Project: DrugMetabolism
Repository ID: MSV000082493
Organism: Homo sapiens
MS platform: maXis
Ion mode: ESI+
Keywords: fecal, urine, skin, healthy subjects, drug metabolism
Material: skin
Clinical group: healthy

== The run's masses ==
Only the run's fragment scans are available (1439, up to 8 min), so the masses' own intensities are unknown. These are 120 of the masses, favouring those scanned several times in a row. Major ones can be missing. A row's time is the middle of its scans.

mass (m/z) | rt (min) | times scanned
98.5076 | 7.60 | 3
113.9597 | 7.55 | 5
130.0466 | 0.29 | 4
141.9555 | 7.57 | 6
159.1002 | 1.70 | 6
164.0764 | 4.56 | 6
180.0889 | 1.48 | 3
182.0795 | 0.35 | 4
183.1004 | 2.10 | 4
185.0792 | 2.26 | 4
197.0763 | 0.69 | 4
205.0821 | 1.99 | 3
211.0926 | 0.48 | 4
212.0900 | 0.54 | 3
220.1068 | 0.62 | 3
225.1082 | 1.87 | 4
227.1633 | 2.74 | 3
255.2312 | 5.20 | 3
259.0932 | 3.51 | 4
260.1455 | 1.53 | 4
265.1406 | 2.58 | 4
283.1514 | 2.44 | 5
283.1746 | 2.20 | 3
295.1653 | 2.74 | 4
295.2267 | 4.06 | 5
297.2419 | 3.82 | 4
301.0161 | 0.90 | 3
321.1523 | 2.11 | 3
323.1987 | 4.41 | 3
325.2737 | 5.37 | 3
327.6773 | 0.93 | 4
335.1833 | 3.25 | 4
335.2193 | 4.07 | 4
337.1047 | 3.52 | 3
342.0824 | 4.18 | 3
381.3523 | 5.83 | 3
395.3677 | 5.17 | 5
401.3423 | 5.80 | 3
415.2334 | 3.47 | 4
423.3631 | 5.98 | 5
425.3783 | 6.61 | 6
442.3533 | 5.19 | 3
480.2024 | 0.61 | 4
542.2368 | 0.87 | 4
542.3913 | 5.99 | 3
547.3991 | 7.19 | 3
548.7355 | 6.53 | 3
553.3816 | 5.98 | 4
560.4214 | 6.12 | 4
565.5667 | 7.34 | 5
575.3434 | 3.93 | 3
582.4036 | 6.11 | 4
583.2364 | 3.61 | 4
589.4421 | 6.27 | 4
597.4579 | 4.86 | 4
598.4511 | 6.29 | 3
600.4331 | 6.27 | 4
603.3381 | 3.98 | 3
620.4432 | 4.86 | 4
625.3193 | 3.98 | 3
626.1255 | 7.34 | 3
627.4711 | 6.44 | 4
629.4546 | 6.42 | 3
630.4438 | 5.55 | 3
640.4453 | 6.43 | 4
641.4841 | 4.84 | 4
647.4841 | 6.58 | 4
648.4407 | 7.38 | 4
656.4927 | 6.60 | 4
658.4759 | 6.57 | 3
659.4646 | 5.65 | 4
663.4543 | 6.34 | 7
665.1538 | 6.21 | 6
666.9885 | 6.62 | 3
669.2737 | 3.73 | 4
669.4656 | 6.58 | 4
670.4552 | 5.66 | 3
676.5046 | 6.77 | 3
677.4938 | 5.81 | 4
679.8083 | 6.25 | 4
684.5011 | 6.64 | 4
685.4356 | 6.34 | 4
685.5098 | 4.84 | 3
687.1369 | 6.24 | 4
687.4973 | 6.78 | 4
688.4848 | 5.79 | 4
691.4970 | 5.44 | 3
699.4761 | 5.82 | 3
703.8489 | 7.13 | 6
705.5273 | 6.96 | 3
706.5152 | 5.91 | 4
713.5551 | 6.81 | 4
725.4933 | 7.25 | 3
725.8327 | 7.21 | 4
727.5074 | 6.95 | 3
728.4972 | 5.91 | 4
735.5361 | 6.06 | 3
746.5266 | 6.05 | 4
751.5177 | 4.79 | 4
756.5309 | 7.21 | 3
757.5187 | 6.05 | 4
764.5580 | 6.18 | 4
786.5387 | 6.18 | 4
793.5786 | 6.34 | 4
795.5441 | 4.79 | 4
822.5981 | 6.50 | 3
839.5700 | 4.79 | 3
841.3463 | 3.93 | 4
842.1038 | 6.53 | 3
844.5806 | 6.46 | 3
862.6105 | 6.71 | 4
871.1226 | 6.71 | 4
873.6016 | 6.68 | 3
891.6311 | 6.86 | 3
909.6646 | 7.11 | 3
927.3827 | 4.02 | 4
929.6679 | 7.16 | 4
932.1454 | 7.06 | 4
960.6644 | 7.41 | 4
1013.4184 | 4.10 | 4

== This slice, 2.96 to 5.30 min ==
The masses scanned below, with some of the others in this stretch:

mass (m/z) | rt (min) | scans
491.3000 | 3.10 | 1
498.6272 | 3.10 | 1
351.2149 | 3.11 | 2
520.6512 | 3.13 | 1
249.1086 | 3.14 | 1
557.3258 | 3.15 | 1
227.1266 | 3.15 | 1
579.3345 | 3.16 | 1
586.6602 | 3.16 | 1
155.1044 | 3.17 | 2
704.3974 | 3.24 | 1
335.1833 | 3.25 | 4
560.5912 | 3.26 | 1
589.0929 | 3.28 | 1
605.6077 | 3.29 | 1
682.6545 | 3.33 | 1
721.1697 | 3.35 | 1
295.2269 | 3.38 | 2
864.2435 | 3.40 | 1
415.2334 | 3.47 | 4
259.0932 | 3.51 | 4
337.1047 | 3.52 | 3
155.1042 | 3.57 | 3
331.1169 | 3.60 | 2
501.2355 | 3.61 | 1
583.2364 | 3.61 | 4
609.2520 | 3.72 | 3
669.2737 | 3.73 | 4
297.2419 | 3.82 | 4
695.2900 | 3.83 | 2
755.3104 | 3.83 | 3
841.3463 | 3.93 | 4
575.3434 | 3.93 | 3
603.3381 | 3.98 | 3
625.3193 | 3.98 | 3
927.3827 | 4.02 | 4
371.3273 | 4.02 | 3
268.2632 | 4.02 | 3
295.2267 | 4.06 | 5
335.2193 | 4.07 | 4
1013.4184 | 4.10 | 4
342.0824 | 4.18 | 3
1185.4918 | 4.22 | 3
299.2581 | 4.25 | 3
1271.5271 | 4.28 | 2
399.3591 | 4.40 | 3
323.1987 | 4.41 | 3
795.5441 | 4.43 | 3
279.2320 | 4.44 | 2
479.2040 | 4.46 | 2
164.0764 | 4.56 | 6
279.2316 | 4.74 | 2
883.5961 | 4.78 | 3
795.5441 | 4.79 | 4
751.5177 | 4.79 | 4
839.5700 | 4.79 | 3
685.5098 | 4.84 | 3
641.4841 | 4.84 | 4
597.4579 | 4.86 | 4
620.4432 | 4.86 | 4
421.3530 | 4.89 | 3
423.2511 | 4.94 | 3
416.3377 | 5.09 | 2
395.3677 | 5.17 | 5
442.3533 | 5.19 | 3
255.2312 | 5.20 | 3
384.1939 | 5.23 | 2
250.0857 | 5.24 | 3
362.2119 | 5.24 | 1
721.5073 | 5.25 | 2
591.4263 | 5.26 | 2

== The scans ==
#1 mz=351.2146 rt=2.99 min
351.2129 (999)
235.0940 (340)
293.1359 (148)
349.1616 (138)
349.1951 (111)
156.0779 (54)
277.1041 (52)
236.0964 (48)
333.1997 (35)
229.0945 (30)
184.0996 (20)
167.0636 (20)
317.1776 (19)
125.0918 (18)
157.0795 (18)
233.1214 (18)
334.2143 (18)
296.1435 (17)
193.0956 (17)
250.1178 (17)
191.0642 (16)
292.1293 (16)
Tentative composition C20H31O5+. A better scan would help confirm this.
Annotated peaks: 351.2129 precursor; 293.1359 C16H21O5+; 235.0940 C13H15O4+

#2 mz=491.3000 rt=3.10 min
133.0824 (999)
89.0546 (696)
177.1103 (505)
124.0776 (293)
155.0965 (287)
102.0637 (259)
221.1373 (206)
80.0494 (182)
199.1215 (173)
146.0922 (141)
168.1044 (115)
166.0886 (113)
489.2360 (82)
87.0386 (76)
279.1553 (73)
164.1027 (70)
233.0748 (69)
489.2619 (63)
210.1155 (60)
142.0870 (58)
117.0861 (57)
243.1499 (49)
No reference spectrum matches. Formula: undetermined. By mass alone: 142.0870 C7H12NO2+, 80.0494 C5H6N+.

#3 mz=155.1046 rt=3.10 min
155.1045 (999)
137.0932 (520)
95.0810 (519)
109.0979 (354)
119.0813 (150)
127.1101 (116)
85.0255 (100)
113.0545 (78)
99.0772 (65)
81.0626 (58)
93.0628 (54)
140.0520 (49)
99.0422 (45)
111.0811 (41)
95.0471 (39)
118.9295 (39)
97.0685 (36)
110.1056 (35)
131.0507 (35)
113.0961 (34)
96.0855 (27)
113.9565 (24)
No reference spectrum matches. Candidate ion formulas, none certain: C7H16NaO2+, score 0.17. Mass differences fit H2O to 137.0932, CO to 127.1101, CH2O2 to 109.0979.

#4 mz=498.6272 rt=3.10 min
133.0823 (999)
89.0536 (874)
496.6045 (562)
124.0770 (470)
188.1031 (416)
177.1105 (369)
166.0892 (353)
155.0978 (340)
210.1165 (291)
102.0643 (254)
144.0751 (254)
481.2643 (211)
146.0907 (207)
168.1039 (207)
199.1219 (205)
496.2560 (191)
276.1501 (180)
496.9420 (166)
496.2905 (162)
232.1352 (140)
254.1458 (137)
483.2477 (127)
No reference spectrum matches. Formula: undetermined. By mass alone: 102.0643 C3H8N3O+.

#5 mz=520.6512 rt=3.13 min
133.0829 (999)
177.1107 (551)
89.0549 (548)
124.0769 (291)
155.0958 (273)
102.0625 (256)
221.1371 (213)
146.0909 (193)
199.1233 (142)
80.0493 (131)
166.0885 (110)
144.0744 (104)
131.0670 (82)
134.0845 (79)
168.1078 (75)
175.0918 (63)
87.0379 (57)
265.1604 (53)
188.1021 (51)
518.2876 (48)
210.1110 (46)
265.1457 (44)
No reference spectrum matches. Formula: undetermined. By mass alone: 144.0744 C5H10N3O2+, 124.0769 C7H10NO+.

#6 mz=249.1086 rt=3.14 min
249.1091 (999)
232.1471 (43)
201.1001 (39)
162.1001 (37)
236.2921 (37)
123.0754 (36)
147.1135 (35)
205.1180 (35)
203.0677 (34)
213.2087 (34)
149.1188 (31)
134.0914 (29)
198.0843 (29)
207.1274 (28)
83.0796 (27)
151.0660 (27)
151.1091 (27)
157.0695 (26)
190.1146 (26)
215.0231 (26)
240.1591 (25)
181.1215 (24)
The ion is C12H18NaO4+. Another ion of the same compound would help confirm this.

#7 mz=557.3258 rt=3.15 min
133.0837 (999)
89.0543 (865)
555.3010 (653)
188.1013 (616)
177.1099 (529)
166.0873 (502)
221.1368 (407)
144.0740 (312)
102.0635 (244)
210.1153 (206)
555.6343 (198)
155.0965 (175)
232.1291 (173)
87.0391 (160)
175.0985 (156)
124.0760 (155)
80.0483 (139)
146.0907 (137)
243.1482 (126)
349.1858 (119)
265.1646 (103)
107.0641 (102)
Tentative composition C28H49N2O7S+. Another ion of the same compound would help confirm this.
Annotated peaks: 265.1646 C12H25O6+; 243.1482 C15H19N2O+; 210.1153 C8H20NO3S+; 124.0760 C7H10NO+; 107.0641 C3H11N2S+; 80.0483 C5H6N+

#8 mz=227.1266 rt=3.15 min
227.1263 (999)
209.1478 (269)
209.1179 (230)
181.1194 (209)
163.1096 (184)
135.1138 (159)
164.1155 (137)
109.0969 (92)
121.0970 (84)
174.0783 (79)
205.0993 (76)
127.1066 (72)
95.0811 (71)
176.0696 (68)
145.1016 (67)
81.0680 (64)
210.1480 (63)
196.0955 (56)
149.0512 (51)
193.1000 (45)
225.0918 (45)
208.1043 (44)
Tentative composition C12H19O4+.

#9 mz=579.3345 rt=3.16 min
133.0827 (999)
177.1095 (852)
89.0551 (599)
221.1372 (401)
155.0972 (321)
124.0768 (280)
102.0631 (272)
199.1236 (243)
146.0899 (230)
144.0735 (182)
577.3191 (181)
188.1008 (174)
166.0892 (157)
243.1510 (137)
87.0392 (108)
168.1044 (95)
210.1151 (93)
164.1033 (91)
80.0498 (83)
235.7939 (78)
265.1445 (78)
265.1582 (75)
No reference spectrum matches. Formula: undetermined. By mass alone: 124.0768 C7H10NO+, 80.0498 C5H6N+.

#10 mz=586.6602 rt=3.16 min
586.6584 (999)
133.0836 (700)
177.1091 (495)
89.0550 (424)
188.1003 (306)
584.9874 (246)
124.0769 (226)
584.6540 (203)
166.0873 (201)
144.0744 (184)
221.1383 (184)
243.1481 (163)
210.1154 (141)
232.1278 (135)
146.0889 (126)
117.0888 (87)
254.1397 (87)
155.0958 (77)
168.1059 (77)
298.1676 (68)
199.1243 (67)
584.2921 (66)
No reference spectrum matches. Formula: undetermined. By mass alone: 144.0744 C5H10N3O2+.

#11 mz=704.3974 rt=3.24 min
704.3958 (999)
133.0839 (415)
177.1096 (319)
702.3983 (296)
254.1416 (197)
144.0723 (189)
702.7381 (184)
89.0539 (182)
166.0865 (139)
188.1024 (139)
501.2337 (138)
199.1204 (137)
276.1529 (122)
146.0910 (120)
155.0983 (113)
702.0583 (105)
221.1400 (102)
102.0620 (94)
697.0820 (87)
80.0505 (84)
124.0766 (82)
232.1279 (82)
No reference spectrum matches. Formula: undetermined. By mass alone: 124.0766 C7H10NO+, 80.0505 C5H6N+.

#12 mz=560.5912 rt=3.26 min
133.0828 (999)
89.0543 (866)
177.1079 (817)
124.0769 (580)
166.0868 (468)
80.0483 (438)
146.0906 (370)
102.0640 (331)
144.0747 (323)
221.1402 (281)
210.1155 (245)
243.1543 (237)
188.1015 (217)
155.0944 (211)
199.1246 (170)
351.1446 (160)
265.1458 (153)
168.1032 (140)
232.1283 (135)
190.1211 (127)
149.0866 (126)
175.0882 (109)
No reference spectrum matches. Formula: undetermined. By mass alone: 144.0747 C5H10N3O2+, 102.0640 C3H8N3O+.

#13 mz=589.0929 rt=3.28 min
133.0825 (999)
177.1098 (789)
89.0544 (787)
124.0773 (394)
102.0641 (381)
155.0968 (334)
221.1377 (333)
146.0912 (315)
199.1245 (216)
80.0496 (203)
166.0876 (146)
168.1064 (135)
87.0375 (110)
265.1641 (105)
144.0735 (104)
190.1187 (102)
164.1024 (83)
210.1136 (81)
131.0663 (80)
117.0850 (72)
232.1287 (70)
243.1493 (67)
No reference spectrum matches. Formula: undetermined. By mass alone: 102.0641 C3H8N3O+, 80.0496 C5H6N+.

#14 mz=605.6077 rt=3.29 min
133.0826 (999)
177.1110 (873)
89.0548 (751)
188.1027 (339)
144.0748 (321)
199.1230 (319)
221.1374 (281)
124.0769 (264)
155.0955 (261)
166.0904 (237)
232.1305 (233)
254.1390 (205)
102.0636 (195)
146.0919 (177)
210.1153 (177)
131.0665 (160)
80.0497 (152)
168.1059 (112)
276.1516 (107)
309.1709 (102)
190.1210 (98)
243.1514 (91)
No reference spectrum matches. Formula: undetermined. By mass alone: 144.0748 C5H10N3O2+, 80.0497 C5H6N+.

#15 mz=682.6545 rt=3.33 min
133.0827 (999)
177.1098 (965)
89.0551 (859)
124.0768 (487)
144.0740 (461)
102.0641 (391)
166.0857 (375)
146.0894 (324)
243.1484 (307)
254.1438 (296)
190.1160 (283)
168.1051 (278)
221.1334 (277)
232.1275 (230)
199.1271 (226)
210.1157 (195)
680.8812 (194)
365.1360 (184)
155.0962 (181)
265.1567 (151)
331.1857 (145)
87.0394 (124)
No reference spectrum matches. Formula: undetermined. By mass alone: 124.0768 C7H10NO+, 102.0641 C3H8N3O+.

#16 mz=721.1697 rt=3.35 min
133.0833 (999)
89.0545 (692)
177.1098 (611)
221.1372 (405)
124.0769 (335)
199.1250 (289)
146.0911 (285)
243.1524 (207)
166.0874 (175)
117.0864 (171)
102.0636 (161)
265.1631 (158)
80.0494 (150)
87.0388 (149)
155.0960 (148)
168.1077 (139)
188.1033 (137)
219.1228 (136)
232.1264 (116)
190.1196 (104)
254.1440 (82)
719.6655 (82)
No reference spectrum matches. Formula: undetermined. By mass alone: 124.0769 C7H10NO+, 80.0494 C5H6N+.

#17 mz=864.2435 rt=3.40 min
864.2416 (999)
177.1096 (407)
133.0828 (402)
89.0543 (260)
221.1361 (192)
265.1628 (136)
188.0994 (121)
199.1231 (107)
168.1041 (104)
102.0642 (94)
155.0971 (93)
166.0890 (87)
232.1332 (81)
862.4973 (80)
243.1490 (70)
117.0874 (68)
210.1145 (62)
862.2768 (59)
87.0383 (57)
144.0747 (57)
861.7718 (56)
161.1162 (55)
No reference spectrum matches. Formula: undetermined. By mass alone: 144.0747 C5H10N3O2+, 102.0642 C3H8N3O+.

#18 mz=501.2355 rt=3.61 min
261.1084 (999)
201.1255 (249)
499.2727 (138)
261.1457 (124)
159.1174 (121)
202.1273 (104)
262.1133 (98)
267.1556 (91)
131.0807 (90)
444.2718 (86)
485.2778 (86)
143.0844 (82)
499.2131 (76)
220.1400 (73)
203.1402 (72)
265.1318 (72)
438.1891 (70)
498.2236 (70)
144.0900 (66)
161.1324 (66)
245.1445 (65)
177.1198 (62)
Tentative composition C24H37O11+. Another ion of the same compound would help confirm this.
Annotated peaks: 267.1556 C15H23O4+; 261.1457 C16H21O3+; 261.1084 C15H17O4+; 203.1402 C14H19O+; 201.1255 C14H17O+; 161.1324 C12H17+; 159.1174 C12H15+; 143.0844 C11H11+

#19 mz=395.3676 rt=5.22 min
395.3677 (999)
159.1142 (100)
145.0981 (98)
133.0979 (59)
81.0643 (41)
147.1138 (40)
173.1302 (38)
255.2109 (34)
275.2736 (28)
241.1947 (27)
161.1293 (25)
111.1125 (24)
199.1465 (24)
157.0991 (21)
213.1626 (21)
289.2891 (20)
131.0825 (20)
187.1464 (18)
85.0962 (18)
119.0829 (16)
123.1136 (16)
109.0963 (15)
Tentative composition C29H47+. A better scan would help confirm this.

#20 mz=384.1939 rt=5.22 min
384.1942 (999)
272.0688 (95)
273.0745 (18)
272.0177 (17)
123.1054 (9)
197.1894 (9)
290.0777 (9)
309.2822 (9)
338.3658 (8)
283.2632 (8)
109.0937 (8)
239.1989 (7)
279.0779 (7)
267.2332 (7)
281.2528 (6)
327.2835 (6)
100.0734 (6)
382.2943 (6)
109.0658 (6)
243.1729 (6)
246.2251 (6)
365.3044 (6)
Tentatively Octocrylene, CCCCC(CC)COC(=O)C(C#N)=C(c1ccccc1)c1ccccc1 (C24H27NO2, [M+Na]+). A better scan would help confirm this.
Annotated peaks: 384.1942 precursor; 272.0688 C16H11NNaO2+; 109.0658 C7H9O+
Structure candidates for C24H27NO2 [M+Na]+, most likely first: Octocrylene, CCCCC(CC)COC(=O)C(C#N)=C(c1ccccc1)c1ccccc1: 0.67; octan-2-yl 2-cyano-3,3-diphenylprop-2-enoate, CCCCCCC(C)OC(=O)C(C#N)=C(c1ccccc1)c1ccccc1: 0.04; none of these: 0.29

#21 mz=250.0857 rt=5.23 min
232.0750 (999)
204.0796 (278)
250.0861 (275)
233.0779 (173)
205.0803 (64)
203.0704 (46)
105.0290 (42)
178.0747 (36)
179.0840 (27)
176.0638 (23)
Tentatively 2-Cyano-3,3-diphenylacrylic acid, N#CC(C(=O)O)=C(c1ccccc1)c1ccccc1 (C16H11NO2, [M+H]+).
Annotated peaks: 250.0861 precursor; 232.0750 C16H10NO+; 204.0796 C15H10N+
Structure candidates for C16H11NO2 [M+H]+, most likely first: 2-Cyano-3,3-diphenylacrylic acid, N#CC(C(=O)O)=C(c1ccccc1)c1ccccc1: 0.66; none of these: 0.34

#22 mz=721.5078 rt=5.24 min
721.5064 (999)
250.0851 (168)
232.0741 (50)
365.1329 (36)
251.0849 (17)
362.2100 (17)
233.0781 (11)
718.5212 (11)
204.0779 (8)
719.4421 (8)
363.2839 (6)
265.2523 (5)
C36H74NaO12+; most likely C36H74O12 as [M+Na]+. No structure assigned. Another ion of the same compound would help confirm this.

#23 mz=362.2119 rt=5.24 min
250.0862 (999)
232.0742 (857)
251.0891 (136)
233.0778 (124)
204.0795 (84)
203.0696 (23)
Elutes with scan 20, and together they fit one molecule, C24H27NO2, as [M+Na]+ there and [M+H]+ here. [M+H]+ of Octocrylene (C24H27NO2); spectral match. CCCCC(CC)COC(=O)C(C#N)=C(c1ccccc1)c1ccccc1.
Annotated peaks: 250.0862 C16H12NO2+; 232.0742 C16H10NO+; 204.0795 C15H10N+

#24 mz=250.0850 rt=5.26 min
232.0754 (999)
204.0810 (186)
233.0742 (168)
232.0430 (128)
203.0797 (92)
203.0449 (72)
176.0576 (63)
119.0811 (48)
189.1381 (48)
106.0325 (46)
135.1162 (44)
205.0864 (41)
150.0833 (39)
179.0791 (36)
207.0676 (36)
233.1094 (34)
C16H12NO2+; most likely C16H11NO2 as [M+H]+. No structure assigned. A better scan would help confirm this.
Annotated peaks: 232.0754 C16H10NO+; 204.0810 C15H10N+

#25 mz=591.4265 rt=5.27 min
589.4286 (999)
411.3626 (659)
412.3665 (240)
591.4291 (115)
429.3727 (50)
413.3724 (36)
C35H59O7+; most likely C35H58O7 as [M+H]+. No structure assigned.

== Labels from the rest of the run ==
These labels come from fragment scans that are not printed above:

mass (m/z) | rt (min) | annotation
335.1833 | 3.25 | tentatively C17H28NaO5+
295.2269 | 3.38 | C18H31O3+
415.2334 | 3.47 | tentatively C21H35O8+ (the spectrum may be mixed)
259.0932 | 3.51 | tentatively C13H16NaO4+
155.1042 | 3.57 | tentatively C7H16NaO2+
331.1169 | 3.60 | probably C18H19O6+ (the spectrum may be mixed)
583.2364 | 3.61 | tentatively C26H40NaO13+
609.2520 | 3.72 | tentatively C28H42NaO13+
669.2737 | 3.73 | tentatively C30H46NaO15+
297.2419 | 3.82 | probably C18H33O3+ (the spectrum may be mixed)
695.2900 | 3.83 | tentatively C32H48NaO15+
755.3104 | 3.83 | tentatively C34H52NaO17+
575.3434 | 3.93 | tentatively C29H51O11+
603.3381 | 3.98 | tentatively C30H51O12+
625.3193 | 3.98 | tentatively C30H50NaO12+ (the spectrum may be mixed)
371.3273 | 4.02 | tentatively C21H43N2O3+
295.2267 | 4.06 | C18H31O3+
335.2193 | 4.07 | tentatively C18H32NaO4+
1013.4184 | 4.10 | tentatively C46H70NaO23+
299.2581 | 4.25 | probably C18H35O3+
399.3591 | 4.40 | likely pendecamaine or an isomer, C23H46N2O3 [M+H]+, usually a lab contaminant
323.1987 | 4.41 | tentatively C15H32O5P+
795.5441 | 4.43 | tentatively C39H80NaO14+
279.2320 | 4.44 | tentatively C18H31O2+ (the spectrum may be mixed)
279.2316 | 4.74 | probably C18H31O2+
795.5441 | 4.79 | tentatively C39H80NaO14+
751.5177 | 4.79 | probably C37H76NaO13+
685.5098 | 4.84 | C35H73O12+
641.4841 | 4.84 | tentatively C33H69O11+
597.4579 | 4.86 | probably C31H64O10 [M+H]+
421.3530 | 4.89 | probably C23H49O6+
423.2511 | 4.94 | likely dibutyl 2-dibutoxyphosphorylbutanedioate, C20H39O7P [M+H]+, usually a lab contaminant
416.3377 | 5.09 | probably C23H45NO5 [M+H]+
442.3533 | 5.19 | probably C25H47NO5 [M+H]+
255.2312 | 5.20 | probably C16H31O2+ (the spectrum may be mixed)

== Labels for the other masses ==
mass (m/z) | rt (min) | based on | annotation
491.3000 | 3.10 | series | probably an ethoxylated polymer, one of a series 44.026 Da apart in neutral mass
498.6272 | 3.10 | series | probably an ethoxylated polymer, one of a series 44.026 Da apart in neutral mass
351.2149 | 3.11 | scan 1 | tentatively C20H31O5+
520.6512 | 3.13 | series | probably an ethoxylated polymer, one of a series 44.026 Da apart in neutral mass
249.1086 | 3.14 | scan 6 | probably C12H18NaO4+
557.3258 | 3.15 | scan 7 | tentatively C28H49N2O7S+
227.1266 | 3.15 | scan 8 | tentatively C12H19O4+
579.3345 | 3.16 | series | probably an ethoxylated polymer, one of a series 44.026 Da apart in neutral mass
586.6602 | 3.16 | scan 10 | not assigned
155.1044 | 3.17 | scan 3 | not assigned
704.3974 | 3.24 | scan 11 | not assigned
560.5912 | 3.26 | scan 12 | not assigned
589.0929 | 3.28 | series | probably an ethoxylated polymer, one of a series 44.026 Da apart in neutral mass
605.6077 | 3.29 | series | probably an ethoxylated polymer, one of a series 44.026 Da apart in neutral mass
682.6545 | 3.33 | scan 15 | not assigned
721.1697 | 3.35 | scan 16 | not assigned
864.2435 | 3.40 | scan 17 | not assigned
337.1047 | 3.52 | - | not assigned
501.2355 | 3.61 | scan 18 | tentatively C24H37O11+
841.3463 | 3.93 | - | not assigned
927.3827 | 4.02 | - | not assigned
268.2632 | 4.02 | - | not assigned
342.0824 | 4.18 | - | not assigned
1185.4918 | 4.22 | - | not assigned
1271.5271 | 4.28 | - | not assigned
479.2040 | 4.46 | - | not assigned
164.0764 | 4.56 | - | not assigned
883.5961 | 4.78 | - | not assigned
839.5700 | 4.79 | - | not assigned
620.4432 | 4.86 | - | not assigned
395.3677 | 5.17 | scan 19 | tentatively C29H47+
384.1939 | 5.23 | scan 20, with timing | probably [M+Na]+ of the molecule that gives 362.2119 (putatively Octocrylene), usually a lab contaminant
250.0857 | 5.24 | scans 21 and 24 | tentatively 2-Cyano-3,3-diphenylacrylic acid, C16H11NO2 [M+H]+
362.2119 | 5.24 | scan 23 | putatively Octocrylene, C24H27NO2 [M+H]+, usually a lab contaminant
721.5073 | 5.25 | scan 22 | probably C36H74O12 [M+Na]+
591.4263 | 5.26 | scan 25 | probably C35H58O7 [M+H]+

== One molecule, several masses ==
- At 5.24 min, 2 masses probably come from one molecule, putatively Octocrylene (C24H27NO2), usually a lab contaminant: 362.2119 [M+H]+ and 384.1939 [M+Na]+.